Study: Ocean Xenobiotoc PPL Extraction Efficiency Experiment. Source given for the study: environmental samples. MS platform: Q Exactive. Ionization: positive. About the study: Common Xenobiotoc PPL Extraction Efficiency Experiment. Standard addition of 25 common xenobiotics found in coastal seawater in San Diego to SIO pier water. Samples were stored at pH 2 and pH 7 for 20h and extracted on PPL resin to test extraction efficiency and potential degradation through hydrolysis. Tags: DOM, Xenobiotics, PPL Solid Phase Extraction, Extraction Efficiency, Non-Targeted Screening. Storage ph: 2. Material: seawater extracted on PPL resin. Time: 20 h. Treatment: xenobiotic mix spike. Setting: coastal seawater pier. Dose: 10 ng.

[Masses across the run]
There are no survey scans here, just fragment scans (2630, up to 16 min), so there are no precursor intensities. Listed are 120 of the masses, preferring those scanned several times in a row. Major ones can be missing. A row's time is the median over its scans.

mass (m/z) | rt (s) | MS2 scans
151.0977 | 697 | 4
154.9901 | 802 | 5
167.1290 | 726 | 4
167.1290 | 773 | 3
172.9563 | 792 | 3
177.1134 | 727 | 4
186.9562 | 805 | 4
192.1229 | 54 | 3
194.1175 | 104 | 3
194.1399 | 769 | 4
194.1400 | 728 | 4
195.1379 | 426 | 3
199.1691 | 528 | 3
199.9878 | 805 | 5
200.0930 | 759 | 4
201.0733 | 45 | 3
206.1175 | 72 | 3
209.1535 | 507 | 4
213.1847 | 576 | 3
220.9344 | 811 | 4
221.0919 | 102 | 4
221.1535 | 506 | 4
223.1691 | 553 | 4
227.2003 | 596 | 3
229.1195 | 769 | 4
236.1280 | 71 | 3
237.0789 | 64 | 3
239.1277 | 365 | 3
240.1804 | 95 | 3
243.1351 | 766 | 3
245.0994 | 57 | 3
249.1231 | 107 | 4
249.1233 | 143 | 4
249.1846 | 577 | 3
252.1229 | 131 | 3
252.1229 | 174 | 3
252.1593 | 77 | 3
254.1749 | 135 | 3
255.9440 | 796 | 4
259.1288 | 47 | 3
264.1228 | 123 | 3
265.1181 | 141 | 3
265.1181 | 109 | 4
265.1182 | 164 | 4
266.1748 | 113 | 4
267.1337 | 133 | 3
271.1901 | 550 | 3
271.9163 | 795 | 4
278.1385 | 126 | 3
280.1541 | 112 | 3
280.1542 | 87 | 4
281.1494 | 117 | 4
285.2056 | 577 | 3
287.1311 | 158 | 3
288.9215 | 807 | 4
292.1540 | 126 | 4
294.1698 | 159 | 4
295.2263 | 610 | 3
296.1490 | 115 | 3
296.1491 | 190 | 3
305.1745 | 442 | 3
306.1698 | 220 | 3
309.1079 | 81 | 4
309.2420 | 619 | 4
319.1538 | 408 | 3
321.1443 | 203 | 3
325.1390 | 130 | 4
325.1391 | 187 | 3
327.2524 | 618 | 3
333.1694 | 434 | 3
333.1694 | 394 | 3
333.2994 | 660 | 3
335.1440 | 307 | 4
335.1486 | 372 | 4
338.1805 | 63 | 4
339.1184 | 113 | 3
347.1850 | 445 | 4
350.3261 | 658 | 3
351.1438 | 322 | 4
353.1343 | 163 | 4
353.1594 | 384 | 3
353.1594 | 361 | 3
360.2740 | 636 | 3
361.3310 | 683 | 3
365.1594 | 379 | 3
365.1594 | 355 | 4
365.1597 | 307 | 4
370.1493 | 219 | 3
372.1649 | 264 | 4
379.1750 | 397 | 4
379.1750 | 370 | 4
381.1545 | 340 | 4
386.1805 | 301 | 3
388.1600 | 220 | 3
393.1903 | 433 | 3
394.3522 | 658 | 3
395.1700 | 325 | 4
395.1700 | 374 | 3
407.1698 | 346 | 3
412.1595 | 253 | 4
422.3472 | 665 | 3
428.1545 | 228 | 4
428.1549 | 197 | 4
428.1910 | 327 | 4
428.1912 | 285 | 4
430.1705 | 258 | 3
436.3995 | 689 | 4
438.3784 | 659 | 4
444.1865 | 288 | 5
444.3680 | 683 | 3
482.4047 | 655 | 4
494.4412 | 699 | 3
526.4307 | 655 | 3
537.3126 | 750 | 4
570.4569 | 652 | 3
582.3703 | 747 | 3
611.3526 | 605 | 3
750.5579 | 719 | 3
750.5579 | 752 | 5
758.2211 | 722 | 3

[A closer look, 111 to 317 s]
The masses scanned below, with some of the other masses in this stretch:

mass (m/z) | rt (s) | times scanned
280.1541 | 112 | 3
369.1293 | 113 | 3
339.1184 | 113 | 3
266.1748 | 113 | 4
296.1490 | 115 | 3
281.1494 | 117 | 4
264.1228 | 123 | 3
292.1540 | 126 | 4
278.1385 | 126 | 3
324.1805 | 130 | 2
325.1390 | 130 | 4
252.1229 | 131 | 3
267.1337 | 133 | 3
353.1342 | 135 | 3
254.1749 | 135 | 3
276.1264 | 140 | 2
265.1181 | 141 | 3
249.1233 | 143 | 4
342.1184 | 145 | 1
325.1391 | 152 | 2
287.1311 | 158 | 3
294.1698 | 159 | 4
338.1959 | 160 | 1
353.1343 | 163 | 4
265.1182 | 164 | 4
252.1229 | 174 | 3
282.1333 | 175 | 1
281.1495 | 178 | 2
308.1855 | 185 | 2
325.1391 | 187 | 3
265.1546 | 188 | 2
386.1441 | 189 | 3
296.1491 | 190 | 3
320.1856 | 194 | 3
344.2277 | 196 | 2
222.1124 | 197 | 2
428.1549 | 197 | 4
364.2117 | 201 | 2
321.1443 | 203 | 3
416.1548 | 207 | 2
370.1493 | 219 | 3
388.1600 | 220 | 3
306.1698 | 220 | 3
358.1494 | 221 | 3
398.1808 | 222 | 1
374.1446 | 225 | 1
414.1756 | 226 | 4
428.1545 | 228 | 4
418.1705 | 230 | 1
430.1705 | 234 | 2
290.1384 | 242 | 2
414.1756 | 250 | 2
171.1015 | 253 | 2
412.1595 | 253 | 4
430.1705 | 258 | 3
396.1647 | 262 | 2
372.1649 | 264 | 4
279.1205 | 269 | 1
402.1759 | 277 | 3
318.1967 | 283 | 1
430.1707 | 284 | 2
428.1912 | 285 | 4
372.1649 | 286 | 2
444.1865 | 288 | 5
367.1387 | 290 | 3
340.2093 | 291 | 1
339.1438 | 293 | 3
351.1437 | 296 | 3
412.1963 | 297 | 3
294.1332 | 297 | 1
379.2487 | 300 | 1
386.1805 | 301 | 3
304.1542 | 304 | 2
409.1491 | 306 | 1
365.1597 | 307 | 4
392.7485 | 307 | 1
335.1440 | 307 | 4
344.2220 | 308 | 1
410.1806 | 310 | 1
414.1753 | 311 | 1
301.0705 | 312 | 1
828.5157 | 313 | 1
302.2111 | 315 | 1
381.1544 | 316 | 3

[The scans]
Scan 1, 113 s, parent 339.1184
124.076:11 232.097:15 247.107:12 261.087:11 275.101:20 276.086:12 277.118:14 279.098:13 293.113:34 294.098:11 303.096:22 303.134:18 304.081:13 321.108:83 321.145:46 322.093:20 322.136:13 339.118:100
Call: Likely formula C15H18N2O7 ([M+H]+, ion C15H19N2O7+).

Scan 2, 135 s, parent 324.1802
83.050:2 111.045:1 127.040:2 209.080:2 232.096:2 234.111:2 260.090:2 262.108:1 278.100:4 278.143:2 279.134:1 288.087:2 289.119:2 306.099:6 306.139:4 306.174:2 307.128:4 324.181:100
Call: Tentative composition C17H26NO5+. This ion alone may not settle the call.

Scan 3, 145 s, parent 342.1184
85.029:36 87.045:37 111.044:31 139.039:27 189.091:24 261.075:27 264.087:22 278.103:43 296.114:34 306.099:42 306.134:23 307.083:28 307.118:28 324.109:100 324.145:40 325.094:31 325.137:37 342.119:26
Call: Likely formula C15H19NO8 ([M+H]+, ion C15H20NO8+). Confidence 0.85.
Peak assignments:
342.119: precursor
324.109: C15H18NO7+
307.083: C15H15O7+
306.099: C15H16NO6+
296.114: C14H18NO6+
278.103: C14H16NO5+
264.087: C13H14NO5+
189.091: C12H13O2+
139.039: C7H7O3+
111.044: C6H7O2+
87.045: C4H7O2+
85.029: C4H5O2+

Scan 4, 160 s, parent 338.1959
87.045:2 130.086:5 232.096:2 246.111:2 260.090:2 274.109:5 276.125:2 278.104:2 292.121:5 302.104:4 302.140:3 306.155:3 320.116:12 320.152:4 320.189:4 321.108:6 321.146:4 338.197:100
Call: Ion formula C18H28NO5+; adduct and structure open. This ion alone may not settle the call.

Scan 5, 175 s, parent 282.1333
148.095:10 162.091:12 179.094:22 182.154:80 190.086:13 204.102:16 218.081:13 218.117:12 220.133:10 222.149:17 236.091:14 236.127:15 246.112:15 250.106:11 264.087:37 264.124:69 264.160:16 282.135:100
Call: Likely formula C14H19NO5 ([M+H]+, ion C14H20NO5+). Confidence 0.85.
Peak assignments:
282.135: precursor
264.124: C14H18NO4+
218.081: C12H12NO3+
204.102: C12H14NO2+
190.086: C11H12NO2+
182.154: C11H20NO+
179.094: C10H13NO2+•
162.091: C10H12NO+

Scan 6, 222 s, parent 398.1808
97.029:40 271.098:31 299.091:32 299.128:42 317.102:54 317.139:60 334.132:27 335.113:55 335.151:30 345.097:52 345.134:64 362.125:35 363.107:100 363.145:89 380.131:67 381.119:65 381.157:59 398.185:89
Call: Neutral losses: NH3 to 381.157, H2O + NH3 to 363.145. Low-mass fragments fit 97.029 C5H5O2+.

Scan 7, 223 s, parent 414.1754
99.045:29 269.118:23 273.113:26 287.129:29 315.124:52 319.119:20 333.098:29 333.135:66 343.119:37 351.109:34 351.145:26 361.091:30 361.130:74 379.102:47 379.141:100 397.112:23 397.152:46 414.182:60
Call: Neutral losses: H2O + NH3 to 379.141. Formula candidates: C19H28NO9+, score 0.87. The first would be C19H24O9 as [M+NH4]+. Under C19H28NO9+: assigned product ions: 379.141 C19H23O8+, 361.130 C19H21O7+, 351.145 C18H23O7+, 351.109 C17H19O8+, 343.119 C19H19O6+, 333.135 C18H21O6+, 333.098 C17H17O7+, 319.119 C17H19O6+, 315.124 C18H19O5+, 287.129 C17H19O4+, 273.113 C16H17O4+, 269.118 C17H17O3+, 99.045 C5H7O2+.

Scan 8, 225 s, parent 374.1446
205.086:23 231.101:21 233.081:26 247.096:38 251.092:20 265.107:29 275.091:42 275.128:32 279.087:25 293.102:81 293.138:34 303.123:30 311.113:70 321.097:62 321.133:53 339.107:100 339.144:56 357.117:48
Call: Likely formula C16H20O9 ([M+NH4]+, ion C16H24NO9+). Confidence 0.99.
Peak assignments:
311.113: C15H19O7+
293.102: C15H17O6+
279.087: C14H15O6+
275.091: C15H15O5+
265.107: C14H17O5+
251.092: C13H15O5+
247.096: C14H15O4+
233.081: C13H13O4+
205.086: C12H13O3+

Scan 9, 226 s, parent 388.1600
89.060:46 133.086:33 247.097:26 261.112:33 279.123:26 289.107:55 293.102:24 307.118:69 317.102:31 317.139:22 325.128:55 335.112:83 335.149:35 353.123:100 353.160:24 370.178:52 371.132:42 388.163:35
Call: Likely formula C17H22O9 ([M+NH4]+, ion C17H26NO9+). Confidence 0.98. Likely class: Prenol lipids.
Peak assignments:
388.163: precursor
325.128: C16H21O7+
317.102: C17H17O6+
307.118: C16H19O6+
293.102: C15H17O6+
289.107: C16H17O5+
279.123: C15H19O5+
261.112: C15H17O4+
247.097: C14H15O4+
133.086: C6H13O3+
89.060: C4H9O2+

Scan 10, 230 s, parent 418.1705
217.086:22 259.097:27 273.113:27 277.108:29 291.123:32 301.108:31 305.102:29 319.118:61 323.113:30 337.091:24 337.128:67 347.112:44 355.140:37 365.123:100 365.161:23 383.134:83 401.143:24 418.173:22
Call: Likely formula C18H24O10 ([M+NH4]+, ion C18H28NO10+). Confidence 0.92.
Peak assignments:
418.173: precursor
383.134: C18H23O9+
355.140: C17H23O8+
337.128: C17H21O7+
323.113: C16H19O7+
319.118: C17H19O6+
305.102: C16H17O6+
301.108: C17H17O5+
291.123: C16H19O5+
277.108: C15H17O5+
273.113: C16H17O4+
259.097: C15H15O4+
217.086: C13H13O3+

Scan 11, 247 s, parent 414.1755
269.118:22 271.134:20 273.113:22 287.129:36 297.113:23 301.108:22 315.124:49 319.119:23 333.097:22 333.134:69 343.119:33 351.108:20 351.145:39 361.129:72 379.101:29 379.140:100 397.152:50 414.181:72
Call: Neutral losses: H2O + NH3 to 379.140. Formula candidates: C19H28NO9+, score 0.90. The first would be C19H24O9 as [M+NH4]+. Under C19H28NO9+: assigned ions: 379.140 C19H23O8+, 361.129 C19H21O7+, 351.145 C18H23O7+, 351.108 C17H19O8+, 343.119 C19H19O6+, 333.134 C18H21O6+, 333.097 C17H17O7+, 319.119 C17H19O6+, 315.124 C18H19O5+, 301.108 C17H17O5+, 297.113 C18H17O4+, 287.129 C17H19O4+, 273.113 C16H17O4+, 271.134 C17H19O3+, 269.118 C17H17O3+.

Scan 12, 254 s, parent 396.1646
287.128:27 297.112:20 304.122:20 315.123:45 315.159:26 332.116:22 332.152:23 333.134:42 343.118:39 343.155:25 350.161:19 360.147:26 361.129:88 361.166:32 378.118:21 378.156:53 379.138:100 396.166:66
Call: Ion formula C19H26NO8+; adduct and structure open. Confidence 1.00.
Peak assignments:
396.166: precursor
378.156: C19H24NO7+
361.129: C19H21O7+
350.161: C18H24NO6+
343.118: C19H19O6+
333.134: C18H21O6+
315.123: C18H19O5+
297.112: C18H17O4+
287.128: C17H19O4+

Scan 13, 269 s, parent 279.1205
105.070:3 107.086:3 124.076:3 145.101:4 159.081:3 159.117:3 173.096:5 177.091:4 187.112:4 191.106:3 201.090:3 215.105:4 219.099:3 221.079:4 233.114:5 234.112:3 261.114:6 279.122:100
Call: Tentative composition C13H20NaO5+. This ion alone may not settle the call. Confidence 0.90.
Peak assignments:
279.122: precursor
233.114: C12H18NaO3+
221.079: C10H14NaO4+
215.105: C12H16NaO2+
187.112: C13H15O+
177.091: C11H13O2+
173.096: C12H13O+
159.117: C12H15+
159.081: C11H11O+
145.101: C11H13+
107.086: C8H11+
105.070: C8H9+

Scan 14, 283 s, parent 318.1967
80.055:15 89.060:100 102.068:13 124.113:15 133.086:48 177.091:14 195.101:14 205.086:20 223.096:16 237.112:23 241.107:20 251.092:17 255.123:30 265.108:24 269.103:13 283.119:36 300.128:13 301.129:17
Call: Low-mass fragments fit 124.113 C8H14N+, 89.060 C4H9O2+. Often a marker: 89.060 (polyethylene glycol unit); isomers are possible.

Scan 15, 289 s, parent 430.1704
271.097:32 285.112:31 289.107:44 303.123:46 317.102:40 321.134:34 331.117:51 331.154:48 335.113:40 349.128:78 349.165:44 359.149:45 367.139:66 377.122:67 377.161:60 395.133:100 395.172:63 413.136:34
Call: Likely formula C19H24O10 ([M+NH4]+, ion C19H28NO10+). Confidence 0.96.
Peak assignments:
367.139: C18H23O8+
349.128: C18H21O7+
335.113: C17H19O7+
321.134: C17H21O6+
303.123: C17H19O5+
289.107: C16H17O5+
285.112: C17H17O4+
271.097: C16H15O4+

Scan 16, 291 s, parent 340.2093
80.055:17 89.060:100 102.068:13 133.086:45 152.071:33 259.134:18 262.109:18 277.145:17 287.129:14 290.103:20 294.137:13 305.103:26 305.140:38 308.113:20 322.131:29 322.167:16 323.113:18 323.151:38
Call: Low-mass fragments fit 133.086 C6H13O3+, 89.060 C4H9O2+. Often a marker: 133.086 (polyethylene glycol unit), 89.060 (polyethylene glycol unit); isomers are possible.

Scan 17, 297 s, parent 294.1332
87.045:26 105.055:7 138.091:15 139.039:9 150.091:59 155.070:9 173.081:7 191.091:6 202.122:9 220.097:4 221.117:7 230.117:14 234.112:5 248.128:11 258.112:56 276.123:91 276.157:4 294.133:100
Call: Likely formula C15H19NO5 ([M+H]+, ion C15H20NO5+). Confidence 0.81.
Peak assignments:
294.133: precursor
276.123: C15H18NO4+
258.112: C15H16NO3+
221.117: C13H17O3+
220.097: C12H14NO3+
202.122: C13H16NO+
191.091: C8H15O5+
173.081: C8H13O4+
155.070: C8H11O3+
150.091: C9H12NO+
139.039: C7H7O3+
138.091: C8H12NO+
105.055: C4H9O3+
87.045: C4H7O2+

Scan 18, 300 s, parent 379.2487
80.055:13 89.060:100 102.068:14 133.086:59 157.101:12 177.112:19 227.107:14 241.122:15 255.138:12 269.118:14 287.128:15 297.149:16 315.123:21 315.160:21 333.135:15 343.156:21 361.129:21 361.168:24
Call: Tentative composition C22H35O5+.

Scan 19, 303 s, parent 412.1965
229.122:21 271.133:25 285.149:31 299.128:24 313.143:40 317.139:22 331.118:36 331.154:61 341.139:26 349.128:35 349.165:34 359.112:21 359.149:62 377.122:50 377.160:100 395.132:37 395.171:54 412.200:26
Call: Likely formula C20H26O8 ([M+NH4]+, ion C20H30NO8+). Confidence 0.95.
Peak assignments:
412.200: precursor
395.171: C20H27O8+
377.160: C20H25O7+
359.149: C20H23O6+
349.165: C19H25O6+
341.139: C20H21O5+
331.154: C19H23O5+
317.139: C18H21O5+
313.143: C19H21O4+
299.128: C18H19O4+
285.149: C18H21O3+
271.133: C17H19O3+

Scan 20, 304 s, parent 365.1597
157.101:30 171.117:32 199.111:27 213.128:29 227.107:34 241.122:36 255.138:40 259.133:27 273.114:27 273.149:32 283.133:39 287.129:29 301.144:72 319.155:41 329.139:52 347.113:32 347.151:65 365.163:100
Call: Likely formula C19H24O7 ([M+H]+, ion C19H25O7+). Confidence 0.90.
Peak assignments:
365.163: precursor
329.139: C19H21O5+
319.155: C18H23O5+
301.144: C18H21O4+
287.129: C17H19O4+
283.133: C18H19O3+
273.149: C17H21O3+
273.114: C16H17O4+
259.133: C16H19O3+
255.138: C17H19O2+
241.122: C16H17O2+
227.107: C15H15O2+
213.128: C15H17O+
199.111: C14H15O+
171.117: C13H15+
157.101: C12H13+

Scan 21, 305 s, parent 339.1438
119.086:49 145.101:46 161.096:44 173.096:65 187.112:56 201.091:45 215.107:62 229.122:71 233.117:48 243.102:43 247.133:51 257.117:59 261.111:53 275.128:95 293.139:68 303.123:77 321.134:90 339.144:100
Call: Ion formula C17H23O7+; adduct and structure open. Confidence 1.00.
Peak assignments:
339.144: precursor
321.134: C17H21O6+
303.123: C17H19O5+
293.139: C16H21O5+
275.128: C16H19O4+
257.117: C16H17O3+
247.133: C15H19O3+
243.102: C15H15O3+
229.122: C15H17O2+
215.107: C14H15O2+
201.091: C13H13O2+
187.112: C13H15O+
173.096: C12H13O+
161.096: C11H13O+
145.101: C11H13+
119.086: C9H11+

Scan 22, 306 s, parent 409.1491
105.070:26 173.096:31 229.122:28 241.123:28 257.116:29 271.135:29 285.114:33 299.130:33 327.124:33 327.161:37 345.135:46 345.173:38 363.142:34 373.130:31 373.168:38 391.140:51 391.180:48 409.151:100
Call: Likely formula C20H24O9 ([M+H]+, ion C20H25O9+). Confidence 0.93.
Peak assignments:
409.151: precursor
391.140: C20H23O8+
373.130: C20H21O7+
345.135: C19H21O6+
327.124: C19H19O5+
299.130: C18H19O4+
285.114: C17H17O4+
241.123: C16H17O2+
229.122: C15H17O2+
173.096: C12H13O+
105.070: C8H9+

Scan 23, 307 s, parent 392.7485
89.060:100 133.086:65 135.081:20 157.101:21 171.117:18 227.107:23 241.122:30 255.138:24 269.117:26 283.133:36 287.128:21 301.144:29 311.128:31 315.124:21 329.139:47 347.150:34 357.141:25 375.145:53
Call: Low-mass fragments fit 171.117 C13H15+, 135.081 C9H11O+, 133.086 C6H13O3+, 89.060 C4H9O2+. Often a marker: 133.086 (polyethylene glycol unit), 89.060 (polyethylene glycol unit); isomers are possible.

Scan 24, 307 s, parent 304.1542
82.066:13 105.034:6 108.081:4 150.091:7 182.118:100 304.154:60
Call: [M+H]+, C17H21NO4, COC(=O)C1C(OC(=O)c2ccccc2)CC2CCC1N2C, Cocaine [level 2]. (Benzenoids / Benzene and substituted derivatives).
Peak assignments:
304.154: precursor
182.118: C10H16NO2+ (*C1CC2CCC(C1C(=O)OC)N2C)
150.091: C9H12NO+
108.081: C7H10N+
105.034: C7H5O+ benzoyl
82.066: C5H8N+

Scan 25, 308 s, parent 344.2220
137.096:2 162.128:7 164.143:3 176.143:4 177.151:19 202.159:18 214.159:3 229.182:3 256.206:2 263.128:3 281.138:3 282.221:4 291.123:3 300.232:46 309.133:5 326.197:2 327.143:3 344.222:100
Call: Ion formula C21H30NO3+; adduct and structure open.

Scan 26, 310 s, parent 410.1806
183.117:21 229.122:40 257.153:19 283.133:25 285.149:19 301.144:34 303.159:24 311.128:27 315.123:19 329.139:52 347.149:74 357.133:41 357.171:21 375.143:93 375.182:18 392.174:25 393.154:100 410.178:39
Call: Likely formula C20H24O8 ([M+NH4]+, ion C20H28NO8+). Confidence 0.95.
Peak assignments:
410.178: precursor
347.149: C19H23O6+
329.139: C19H21O5+
315.123: C18H19O5+
311.128: C19H19O4+
303.159: C18H23O4+
301.144: C18H21O4+
285.149: C18H21O3+
283.133: C18H19O3+
229.122: C15H17O2+
183.117: C14H15+

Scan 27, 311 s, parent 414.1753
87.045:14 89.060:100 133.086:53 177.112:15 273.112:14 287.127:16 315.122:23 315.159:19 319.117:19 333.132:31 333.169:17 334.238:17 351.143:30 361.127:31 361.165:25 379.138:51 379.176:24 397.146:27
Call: Likely formula C19H24O9 ([M+NH4]+, ion C19H28NO9+).

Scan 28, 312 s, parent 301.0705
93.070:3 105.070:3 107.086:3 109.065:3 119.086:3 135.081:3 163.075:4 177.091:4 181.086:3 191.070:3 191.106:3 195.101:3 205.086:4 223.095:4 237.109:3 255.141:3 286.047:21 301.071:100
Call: Ion formula C16H13O6+; adduct and structure open.

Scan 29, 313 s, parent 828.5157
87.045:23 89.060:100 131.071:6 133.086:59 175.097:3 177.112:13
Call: Tentatively OCCOCCOCCOCCOCCOCCOCCOCCOCCOCCOCCOCCOCCOCCOCCOCCOCCOCCO (C36H74O19, [M+NH4]+). Confidence 0.69. Likely class: Organooxygen compounds.
Ranked candidates for C36H74O19 [M+NH4]+:
0.69 OCCOCCOCCOCCOCCOCCOCCOCCOCCOCCOCCOCCOCCOCCOCCOCCOCCOCCO
0.31 something else
Peak assignments:
177.112: C8H17O4+
133.086: C6H13O3+
131.071: C6H11O3+
89.060: C4H9O2+
87.045: C4H7O2+

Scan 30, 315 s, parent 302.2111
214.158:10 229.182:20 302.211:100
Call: Tentative composition C19H28NO2+.

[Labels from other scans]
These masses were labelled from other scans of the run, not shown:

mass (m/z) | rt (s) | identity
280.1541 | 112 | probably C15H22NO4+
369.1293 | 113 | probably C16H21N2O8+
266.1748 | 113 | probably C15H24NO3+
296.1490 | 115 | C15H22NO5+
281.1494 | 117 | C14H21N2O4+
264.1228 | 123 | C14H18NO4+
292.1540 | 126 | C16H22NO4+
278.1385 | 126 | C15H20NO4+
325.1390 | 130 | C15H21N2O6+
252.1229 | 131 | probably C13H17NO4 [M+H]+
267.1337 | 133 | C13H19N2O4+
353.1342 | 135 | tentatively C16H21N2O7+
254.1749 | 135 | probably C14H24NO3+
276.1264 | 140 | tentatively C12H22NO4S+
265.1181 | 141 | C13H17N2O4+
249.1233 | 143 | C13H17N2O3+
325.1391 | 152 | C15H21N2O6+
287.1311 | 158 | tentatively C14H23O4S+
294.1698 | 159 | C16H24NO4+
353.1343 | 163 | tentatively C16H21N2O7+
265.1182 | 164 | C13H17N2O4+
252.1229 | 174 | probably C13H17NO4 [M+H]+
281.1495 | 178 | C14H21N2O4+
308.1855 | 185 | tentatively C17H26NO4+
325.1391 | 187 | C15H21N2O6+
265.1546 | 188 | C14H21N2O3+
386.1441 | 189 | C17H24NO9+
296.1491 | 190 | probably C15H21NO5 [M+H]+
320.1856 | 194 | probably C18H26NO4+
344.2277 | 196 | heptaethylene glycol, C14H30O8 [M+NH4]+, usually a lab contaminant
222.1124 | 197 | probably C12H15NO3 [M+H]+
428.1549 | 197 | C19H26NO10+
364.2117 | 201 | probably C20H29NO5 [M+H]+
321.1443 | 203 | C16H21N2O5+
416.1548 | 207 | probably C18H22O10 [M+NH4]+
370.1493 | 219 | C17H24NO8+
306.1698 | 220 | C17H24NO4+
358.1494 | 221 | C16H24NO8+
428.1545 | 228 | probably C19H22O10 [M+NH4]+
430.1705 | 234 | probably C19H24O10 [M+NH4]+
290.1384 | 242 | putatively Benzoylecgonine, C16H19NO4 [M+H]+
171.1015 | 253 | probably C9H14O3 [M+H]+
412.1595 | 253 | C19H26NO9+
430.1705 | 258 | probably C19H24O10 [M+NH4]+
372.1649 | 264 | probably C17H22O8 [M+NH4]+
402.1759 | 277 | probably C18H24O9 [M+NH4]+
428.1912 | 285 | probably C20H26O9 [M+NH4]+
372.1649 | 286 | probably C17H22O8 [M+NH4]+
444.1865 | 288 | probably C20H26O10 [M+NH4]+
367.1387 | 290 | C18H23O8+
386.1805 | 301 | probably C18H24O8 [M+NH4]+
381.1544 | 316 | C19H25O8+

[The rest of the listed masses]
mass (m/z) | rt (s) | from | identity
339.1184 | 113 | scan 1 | probably C15H18N2O7 [M+H]+
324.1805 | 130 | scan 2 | tentatively C17H26NO5+
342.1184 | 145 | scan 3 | probably C15H19NO8 [M+H]+
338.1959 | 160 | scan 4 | probably C18H28NO5+
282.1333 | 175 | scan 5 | probably C14H19NO5 [M+H]+
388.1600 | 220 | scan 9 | probably C17H22O9 [M+NH4]+
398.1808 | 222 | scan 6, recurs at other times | unassigned (perhaps background, or a peak's tail)
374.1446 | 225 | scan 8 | probably C16H20O9 [M+NH4]+
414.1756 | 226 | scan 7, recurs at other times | unassigned (perhaps background, or a peak's tail)
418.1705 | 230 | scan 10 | probably C18H24O10 [M+NH4]+
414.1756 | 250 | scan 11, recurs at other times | unassigned (perhaps background, or a peak's tail)
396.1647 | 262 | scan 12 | C19H26NO8+
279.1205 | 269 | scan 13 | tentatively C13H20NaO5+
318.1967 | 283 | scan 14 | unassigned
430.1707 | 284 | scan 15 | probably C19H24O10 [M+NH4]+
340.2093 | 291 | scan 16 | unassigned
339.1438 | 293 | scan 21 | C17H23O7+
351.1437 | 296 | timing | probably [M+H-H2O]+ of the molecule that gives 386.1805 (C18H24O8)
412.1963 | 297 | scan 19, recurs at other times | probably C20H26O8 [M+NH4]+ (perhaps background, or a peak's tail)
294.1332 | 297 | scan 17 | probably C15H19NO5 [M+H]+
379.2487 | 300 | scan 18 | tentatively C22H35O5+
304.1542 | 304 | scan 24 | putatively Cocaine, C17H21NO4 [M+H]+
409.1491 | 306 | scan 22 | probably C20H24O9 [M+H]+
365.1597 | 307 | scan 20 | probably C19H24O7 [M+H]+
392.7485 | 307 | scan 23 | unassigned
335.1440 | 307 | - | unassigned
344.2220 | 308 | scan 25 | probably C21H30NO3+
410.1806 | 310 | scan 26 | probably C20H24O8 [M+NH4]+
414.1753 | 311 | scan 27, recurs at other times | probably C19H24O9 [M+NH4]+ (perhaps background, or a peak's tail)
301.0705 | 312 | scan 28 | probably C16H13O6+
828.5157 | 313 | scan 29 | tentatively OCCOCCOCCOCCOCCOCCOCCOCCOCCOCCOCCOCCOCCOCCOCCOCCOCCOCCO, C36H74O19 [M+NH4]+, usually a lab contaminant
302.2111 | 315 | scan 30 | tentatively C19H28NO2+

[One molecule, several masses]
- At 301 s, 2 masses probably come from one molecule, C18H24O8: 386.1805 [M+NH4]+ and 351.1437 [M+H-H2O]+.